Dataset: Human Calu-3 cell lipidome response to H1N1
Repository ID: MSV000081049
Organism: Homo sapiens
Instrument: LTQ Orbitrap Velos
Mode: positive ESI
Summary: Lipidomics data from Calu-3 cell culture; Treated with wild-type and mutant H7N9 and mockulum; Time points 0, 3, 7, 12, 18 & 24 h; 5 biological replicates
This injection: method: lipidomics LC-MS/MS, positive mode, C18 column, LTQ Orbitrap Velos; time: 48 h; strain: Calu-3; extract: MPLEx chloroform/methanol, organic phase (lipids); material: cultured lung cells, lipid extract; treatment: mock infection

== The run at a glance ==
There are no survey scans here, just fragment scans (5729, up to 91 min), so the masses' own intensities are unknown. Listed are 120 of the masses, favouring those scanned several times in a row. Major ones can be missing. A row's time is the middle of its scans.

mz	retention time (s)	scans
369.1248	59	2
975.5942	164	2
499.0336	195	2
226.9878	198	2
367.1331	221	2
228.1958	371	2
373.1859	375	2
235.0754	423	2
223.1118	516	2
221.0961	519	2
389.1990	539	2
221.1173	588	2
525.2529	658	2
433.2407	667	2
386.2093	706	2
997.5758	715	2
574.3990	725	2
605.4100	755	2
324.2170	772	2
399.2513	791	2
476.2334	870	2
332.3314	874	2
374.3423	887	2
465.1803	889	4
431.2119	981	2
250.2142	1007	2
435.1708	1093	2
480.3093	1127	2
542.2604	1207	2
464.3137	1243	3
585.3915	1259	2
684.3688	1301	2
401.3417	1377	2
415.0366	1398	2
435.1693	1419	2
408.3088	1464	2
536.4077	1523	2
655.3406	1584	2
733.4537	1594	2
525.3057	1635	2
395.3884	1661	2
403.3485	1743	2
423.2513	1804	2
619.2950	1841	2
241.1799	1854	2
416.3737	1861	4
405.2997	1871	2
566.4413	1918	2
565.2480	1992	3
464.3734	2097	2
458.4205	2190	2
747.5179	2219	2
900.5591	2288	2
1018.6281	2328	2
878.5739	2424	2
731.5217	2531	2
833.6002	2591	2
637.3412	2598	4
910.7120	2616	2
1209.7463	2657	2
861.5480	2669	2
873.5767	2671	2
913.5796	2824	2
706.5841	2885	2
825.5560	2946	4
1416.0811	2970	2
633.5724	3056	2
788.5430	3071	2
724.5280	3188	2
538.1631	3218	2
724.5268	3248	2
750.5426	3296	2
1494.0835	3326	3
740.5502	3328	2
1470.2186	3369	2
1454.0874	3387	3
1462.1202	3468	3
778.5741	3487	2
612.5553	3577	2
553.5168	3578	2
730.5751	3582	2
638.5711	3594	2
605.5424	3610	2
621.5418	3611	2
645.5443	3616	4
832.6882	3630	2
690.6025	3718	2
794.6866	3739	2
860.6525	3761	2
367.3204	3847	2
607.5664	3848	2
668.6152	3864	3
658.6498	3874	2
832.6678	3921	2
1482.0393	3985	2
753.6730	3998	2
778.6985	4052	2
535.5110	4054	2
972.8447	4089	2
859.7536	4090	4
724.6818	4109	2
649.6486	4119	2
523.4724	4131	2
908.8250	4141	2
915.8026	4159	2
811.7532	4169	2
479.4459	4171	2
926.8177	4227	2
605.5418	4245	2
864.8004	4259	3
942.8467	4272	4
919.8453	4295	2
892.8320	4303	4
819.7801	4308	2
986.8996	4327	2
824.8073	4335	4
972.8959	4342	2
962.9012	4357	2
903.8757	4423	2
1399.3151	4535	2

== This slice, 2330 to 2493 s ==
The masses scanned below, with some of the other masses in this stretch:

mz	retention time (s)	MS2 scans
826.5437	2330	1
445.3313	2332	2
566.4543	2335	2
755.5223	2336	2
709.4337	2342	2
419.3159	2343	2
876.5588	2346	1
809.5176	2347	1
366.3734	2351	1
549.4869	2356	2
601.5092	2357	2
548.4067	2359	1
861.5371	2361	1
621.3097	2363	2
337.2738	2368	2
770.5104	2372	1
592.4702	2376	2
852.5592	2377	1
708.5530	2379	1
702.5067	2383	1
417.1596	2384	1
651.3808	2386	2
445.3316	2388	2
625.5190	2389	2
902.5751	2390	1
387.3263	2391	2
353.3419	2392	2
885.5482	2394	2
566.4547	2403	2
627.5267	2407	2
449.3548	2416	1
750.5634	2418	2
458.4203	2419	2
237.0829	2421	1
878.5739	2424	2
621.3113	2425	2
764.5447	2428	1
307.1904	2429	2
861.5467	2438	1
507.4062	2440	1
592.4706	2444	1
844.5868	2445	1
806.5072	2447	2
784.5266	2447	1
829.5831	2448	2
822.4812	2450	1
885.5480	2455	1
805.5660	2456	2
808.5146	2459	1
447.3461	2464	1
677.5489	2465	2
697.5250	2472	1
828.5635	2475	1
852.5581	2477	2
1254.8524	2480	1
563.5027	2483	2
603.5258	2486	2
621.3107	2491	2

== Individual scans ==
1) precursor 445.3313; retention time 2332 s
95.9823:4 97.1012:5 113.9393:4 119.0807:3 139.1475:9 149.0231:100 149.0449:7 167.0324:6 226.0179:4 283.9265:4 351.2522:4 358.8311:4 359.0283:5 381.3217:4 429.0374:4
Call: Ion C28H45O4+, likely [M+H]+ of C28H44O4; structure open. A better scan would help confirm this. Confidence 0.77.
Peaks:
97.1012: C7H13+
139.1475: C10H19+
149.0231: C8H5O3+
351.2522: C21H35O4+ (loss of C7H10)

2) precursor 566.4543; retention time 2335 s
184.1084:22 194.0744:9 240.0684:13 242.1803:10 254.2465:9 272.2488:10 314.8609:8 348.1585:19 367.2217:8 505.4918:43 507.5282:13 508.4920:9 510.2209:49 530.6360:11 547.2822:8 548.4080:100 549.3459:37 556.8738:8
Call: The ion is C30H65NO6P+. A better scan would help confirm this.

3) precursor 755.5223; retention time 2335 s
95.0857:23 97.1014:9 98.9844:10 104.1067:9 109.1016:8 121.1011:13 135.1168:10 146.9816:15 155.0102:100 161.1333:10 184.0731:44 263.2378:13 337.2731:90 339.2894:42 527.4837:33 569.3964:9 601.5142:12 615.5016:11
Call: By mass alone: 135.1168 C10H15+, 121.1011 C9H13+, 109.1016 C8H13+, 104.1067 C5H14NO+, 97.1014 C7H13+, 95.0857 C7H11+.

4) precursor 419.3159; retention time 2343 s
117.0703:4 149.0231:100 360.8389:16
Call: Ion C26H43O4+, likely [M+H]+ of C26H42O4; structure open. Confidence 0.87. Likely class: Benzene and substituted derivatives.
Peaks:
149.0231: C8H5O3+

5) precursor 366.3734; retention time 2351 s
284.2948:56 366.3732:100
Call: The ion is C24H48NO+. A better scan would help confirm this. Confidence 0.96.
Peaks:
284.2948: C18H38NO+ (loss of C6H10)
366.3732: C24H48NO+ precursor
Chance of each structure for C24H47NO [M+H]+:
N-cyclohexyloctadecanamide, CCCCCCCCCCCCCCCCCC(=O)NC1CCCCC1: 0.11
N-(3-ethylcyclobutyl)octadecanamide, CCCCCCCCCCCCCCCCCC(=O)NC1CC(CC)C1: 0.03
not listed: 0.86

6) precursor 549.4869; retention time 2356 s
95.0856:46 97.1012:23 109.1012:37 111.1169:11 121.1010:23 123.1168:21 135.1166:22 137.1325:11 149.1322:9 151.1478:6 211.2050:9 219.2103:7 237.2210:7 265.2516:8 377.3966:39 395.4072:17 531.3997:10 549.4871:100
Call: Ion C35H65O4+, likely [M+H-H2O]+ of C35H66O5; structure open. Confidence 0.89. Likely class: Glycerolipids.
Peaks:
95.0856: C7H11+
97.1012: C7H13+
109.1012: C8H13+
111.1169: C8H15+
121.1010: C9H13+
123.1168: C9H15+
135.1166: C10H15+
137.1325: C10H17+
149.1322: C11H17+
151.1478: C11H19+
211.2050: C14H27O+
219.2103: C16H27+
237.2210: C16H29O+
265.2516: C18H33O+
549.4871: C35H65O4+ precursor

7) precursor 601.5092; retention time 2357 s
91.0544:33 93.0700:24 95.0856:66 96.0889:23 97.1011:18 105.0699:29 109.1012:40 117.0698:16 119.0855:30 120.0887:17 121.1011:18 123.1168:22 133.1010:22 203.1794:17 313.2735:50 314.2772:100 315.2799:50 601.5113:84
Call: By mass alone: 133.1010 C10H13+, 123.1168 C9H15+, 121.1011 C9H13+, 119.0855 C9H11+, 117.0698 C9H9+, 109.1012 C8H13+, 105.0699 C8H9+, 97.1011 C7H13+, 95.0856 C7H11+, 93.0700 C7H9+, 91.0544 C7H7+.

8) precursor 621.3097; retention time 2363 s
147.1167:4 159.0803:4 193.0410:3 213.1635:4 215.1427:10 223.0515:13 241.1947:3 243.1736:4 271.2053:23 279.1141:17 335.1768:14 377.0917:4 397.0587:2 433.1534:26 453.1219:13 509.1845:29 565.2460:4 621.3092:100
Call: Ion C33H51O7P2+, likely [M+H]+ of C33H50O7P2; structure open. Confidence 0.96. Likely class: Benzene and substituted derivatives.
Peaks:
147.1167: C11H15+
159.0803: C11H11O+
213.1635: C16H21+
215.1427: C15H19O+
223.0515: C11H12O3P+
241.1947: C18H25+
243.1736: C17H23O+
271.2053: C19H27O+
279.1141: C15H20O3P+
335.1768: C19H28O3P+
377.0917: C15H23O7P2+
397.0587: C17H19O7P2+
433.1534: C19H31O7P2+
453.1219: C21H27O7P2+
509.1845: C25H35O7P2+
565.2460: C29H43O7P2+ (loss of C4H8)
621.3092: C33H51O7P2+ precursor

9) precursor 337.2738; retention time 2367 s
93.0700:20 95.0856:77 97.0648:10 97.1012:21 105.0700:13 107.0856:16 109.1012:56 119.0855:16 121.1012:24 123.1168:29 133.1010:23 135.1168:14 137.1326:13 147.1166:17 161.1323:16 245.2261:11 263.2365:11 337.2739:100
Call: Probably MG 18:2, C21H38O4, as [M+H-H2O]+. Confidence 0.72.
Peaks:
93.0700: C7H9+
95.0856: C7H11+
97.0648: C6H9O+
97.1012: C7H13+
105.0700: C8H9+
107.0856: C8H11+
109.1012: C8H13+
119.0855: C9H11+
121.1012: C9H13+
123.1168: C9H15+
133.1010: C10H13+
135.1168: C10H15+
137.1326: C10H17+
147.1166: C11H15+
161.1323: C12H17+
245.2261: C18H29+ (loss of C3H8O3)
263.2365: C18H31O+ (loss of C3H6O2)
337.2739: C21H37O3+ precursor

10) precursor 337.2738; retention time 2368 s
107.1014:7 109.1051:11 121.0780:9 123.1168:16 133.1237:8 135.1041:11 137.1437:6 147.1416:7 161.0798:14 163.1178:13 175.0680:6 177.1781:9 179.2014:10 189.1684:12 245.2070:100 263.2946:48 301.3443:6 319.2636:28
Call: Best ion formula, uncertain: C21H37O3+. Some main peaks are unassigned, so the spectrum may be mixed.

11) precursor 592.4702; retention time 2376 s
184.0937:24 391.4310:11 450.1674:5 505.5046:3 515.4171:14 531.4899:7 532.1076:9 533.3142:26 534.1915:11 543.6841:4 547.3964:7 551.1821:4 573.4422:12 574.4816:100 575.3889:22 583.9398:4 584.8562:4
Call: The ion is C32H67NO6P+. A better scan would help confirm this.

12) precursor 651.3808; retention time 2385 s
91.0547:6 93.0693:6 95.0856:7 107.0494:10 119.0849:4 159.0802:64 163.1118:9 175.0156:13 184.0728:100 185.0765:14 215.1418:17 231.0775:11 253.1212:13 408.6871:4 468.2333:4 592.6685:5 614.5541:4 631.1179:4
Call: By mass alone: 163.1118 C11H15O+, 107.0494 C7H7O+, 95.0856 C7H11+, 93.0693 C7H9+, 91.0547 C7H7+.

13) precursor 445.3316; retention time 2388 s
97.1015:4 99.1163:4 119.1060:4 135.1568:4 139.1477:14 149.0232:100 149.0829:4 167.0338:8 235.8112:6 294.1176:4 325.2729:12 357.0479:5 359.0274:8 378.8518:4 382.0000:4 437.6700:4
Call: The ion is C28H45O4+. Confidence 0.90.
Peaks:
97.1015: C7H13+
119.1060: C6H15O2+
139.1477: C10H19+
149.0232: C8H5O3+
167.0338: C8H7O4+
325.2729: C20H37O3+
Chance of each structure for C28H44O4 [M+H]+:
CCCCCCC=CCCOC(=O)c1ccccc1C(=O)OCCCCCCCCCC (in silico): 0.12
CC1CCC(C(C)C)C(OC(=O)C2=CCC(C(=O)OC3CC(C)CCC3C(C)C)=CC2)C1: 0.04
not listed: 0.84

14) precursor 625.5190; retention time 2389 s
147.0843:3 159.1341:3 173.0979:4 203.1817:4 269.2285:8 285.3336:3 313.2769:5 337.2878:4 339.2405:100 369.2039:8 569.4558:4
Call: The ion is C41H69O4+. A better scan would help confirm this. Some main peaks are unassigned, so the spectrum may be mixed.

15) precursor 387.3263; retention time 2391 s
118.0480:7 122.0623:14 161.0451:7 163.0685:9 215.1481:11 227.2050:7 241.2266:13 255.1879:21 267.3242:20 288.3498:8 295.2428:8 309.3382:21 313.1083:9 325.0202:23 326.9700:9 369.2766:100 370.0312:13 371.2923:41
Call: The ion is C26H43O2+. A better scan would help confirm this. Some main peaks are unassigned, so the spectrum may be mixed.

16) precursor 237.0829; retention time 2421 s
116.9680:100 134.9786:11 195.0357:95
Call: Likely inorganic or metal-containing ion. Confidence 0.93.

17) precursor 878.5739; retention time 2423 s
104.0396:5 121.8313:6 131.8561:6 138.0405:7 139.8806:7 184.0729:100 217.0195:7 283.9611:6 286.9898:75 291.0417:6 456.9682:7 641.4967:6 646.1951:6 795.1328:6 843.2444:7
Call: Level 3: PC 44:12 | C52H80NO8P | [M+H]+.
Peaks:
138.0405: C3H8NO5+
184.0729: C5H15NO4P+
291.0417: C14H12O5P+

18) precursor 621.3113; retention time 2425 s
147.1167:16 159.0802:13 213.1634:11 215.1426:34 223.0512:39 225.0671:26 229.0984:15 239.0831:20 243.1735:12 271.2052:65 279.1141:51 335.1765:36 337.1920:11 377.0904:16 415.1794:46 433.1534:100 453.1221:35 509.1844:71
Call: Ion C33H51O7P2+, likely [M+H]+ of C33H50O7P2; structure open. Confidence 0.94. Likely class: Benzene and substituted derivatives.
Peaks:
147.1167: C11H15+
159.0802: C11H11O+
213.1634: C16H21+
215.1426: C15H19O+
223.0512: C11H12O3P+
225.0671: C11H14O3P+
229.0984: C11H18O3P+
239.0831: C12H16O3P+
243.1735: C17H23O+
271.2052: C19H27O+
279.1141: C15H20O3P+
335.1765: C19H28O3P+
337.1920: C19H30O3P+
377.0904: C15H23O7P2+
415.1794: C20H33O5P2+
433.1534: C19H31O7P2+
453.1221: C21H27O7P2+
509.1844: C25H35O7P2+

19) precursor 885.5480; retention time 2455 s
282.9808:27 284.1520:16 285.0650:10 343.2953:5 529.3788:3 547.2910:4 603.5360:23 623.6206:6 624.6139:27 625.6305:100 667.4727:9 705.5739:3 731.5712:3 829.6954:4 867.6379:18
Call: Best ion formula, uncertain: C47H82O13P+. This ion alone may not settle the call. Confidence 0.52.
Peaks:
547.2910: C30H43O9+
603.5360: C39H71O4+
667.4727: C38H68O7P+

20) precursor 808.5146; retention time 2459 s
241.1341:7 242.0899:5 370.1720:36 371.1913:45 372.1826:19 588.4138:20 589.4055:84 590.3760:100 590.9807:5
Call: Best ion formula, uncertain: C48H69N3NaO6+. What was isolated is the M+2 isotope of that ion. Confidence 0.72.

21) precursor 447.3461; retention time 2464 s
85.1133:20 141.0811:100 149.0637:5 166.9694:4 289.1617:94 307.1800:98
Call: Best ion formula, uncertain: C28H47O4+. A better scan would help confirm this. Some main peaks are unassigned, so the spectrum may be mixed.

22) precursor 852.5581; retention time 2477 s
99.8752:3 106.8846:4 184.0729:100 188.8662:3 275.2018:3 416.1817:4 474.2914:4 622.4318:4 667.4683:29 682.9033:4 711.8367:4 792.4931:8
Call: PC 42:11, C50H78NO8P, [M+H]+; phosphatidylcholine by its class-specific fragments. Sum composition; the individual chains are not resolved.
Peaks:
184.0729: C5H15NO4P+
416.1817: C19H31NO7P+
667.4683: C38H68O7P+
792.4931: C47H71NO7P+ (loss of C3H8O)

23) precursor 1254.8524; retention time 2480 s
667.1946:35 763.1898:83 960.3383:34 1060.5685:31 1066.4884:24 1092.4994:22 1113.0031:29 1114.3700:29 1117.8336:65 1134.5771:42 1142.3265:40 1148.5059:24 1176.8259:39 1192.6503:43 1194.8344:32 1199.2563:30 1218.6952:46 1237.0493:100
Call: Best ion formula, uncertain: C62H113N13NaO12+. Some main peaks are unassigned, so the spectrum may be mixed.

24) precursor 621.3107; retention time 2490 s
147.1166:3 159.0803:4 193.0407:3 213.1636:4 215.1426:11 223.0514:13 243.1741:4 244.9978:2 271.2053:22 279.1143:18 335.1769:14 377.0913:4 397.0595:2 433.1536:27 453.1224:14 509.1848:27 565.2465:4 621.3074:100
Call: Ion C33H51O7P2+, likely [M+H]+ of C33H50O7P2; structure open. Confidence 0.96. Likely class: Benzene and substituted derivatives.
Peaks:
147.1166: C11H15+
159.0803: C11H11O+
213.1636: C16H21+
215.1426: C15H19O+
223.0514: C11H12O3P+
243.1741: C17H23O+
244.9978: C5H11O7P2+
271.2053: C19H27O+
279.1143: C15H20O3P+
335.1769: C19H28O3P+
377.0913: C15H23O7P2+
397.0595: C17H19O7P2+
433.1536: C19H31O7P2+
453.1224: C21H27O7P2+
509.1848: C25H35O7P2+
565.2465: C29H43O7P2+ (loss of C4H8)
621.3074: C33H51O7P2+ precursor

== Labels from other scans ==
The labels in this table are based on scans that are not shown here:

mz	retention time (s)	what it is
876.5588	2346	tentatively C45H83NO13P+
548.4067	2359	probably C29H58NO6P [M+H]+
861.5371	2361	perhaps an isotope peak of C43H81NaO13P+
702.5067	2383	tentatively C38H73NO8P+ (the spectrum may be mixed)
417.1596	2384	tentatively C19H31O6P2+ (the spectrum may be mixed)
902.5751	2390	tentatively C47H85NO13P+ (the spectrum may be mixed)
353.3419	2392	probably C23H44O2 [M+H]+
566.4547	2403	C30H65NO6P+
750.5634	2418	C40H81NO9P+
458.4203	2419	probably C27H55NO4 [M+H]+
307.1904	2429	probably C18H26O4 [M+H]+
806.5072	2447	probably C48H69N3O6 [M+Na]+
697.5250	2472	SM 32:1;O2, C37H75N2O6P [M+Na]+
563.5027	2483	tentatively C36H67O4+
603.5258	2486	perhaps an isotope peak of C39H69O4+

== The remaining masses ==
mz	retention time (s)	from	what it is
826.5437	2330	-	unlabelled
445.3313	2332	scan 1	probably C28H44O4 [M+H]+
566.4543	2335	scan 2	probably C30H65NO6P+
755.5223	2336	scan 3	unlabelled
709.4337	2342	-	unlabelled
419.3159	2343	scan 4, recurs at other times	probably C26H42O4 [M+H]+ (perhaps background, or a peak's tail)
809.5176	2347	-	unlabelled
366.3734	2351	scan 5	probably C24H48NO+
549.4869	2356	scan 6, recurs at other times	probably C35H66O5 [M+H-H2O]+ (perhaps background, or a peak's tail)
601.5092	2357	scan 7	unlabelled
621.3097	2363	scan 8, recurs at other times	probably C33H50O7P2 [M+H]+ (perhaps background, or a peak's tail)
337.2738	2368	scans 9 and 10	likely MG 18:2, C21H38O4 [M+H-H2O]+
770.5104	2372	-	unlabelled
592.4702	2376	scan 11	probably C32H67NO6P+
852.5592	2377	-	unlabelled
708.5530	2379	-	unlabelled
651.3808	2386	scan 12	unlabelled
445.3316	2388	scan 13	C28H45O4+
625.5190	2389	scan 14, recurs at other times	probably C41H69O4+ (the spectrum may be mixed) (perhaps background, or a peak's tail)
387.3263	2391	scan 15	probably C26H43O2+ (the spectrum may be mixed)
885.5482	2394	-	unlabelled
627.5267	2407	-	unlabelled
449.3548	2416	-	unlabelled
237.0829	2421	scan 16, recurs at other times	probably an inorganic or metal-containing ion (perhaps background, or a peak's tail)
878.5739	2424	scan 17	PC 44:12, C52H80NO8P [M+H]+
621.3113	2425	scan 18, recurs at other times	probably C33H50O7P2 [M+H]+ (perhaps background, or a peak's tail)
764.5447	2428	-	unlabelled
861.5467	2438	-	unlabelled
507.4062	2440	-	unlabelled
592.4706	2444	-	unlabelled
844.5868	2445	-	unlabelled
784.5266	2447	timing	probably [M+H]+ of the molecule that gives 806.5072 (C48H69N3O6)
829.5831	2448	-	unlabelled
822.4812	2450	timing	probably [M+K]+ of the molecule that gives 806.5072 (C48H69N3O6)
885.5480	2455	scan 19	tentatively C47H82O13P+
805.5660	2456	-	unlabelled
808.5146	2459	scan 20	perhaps an isotope peak of C48H69N3NaO6+
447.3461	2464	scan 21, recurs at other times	tentatively C28H47O4+ (the spectrum may be mixed) (perhaps background, or a peak's tail)
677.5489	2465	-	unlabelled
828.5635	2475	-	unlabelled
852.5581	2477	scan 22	PC 42:11, C50H78NO8P [M+H]+
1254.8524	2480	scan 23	tentatively C62H113N13NaO12+ (the spectrum may be mixed)
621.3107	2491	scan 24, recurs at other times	probably C33H50O7P2 [M+H]+ (perhaps background, or a peak's tail)

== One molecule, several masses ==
- At 2447 s, 3 masses probably come from one molecule, C48H69N3O6: 806.5072 [M+Na]+, 784.5266 [M+H]+ and 822.4812 [M+K]+.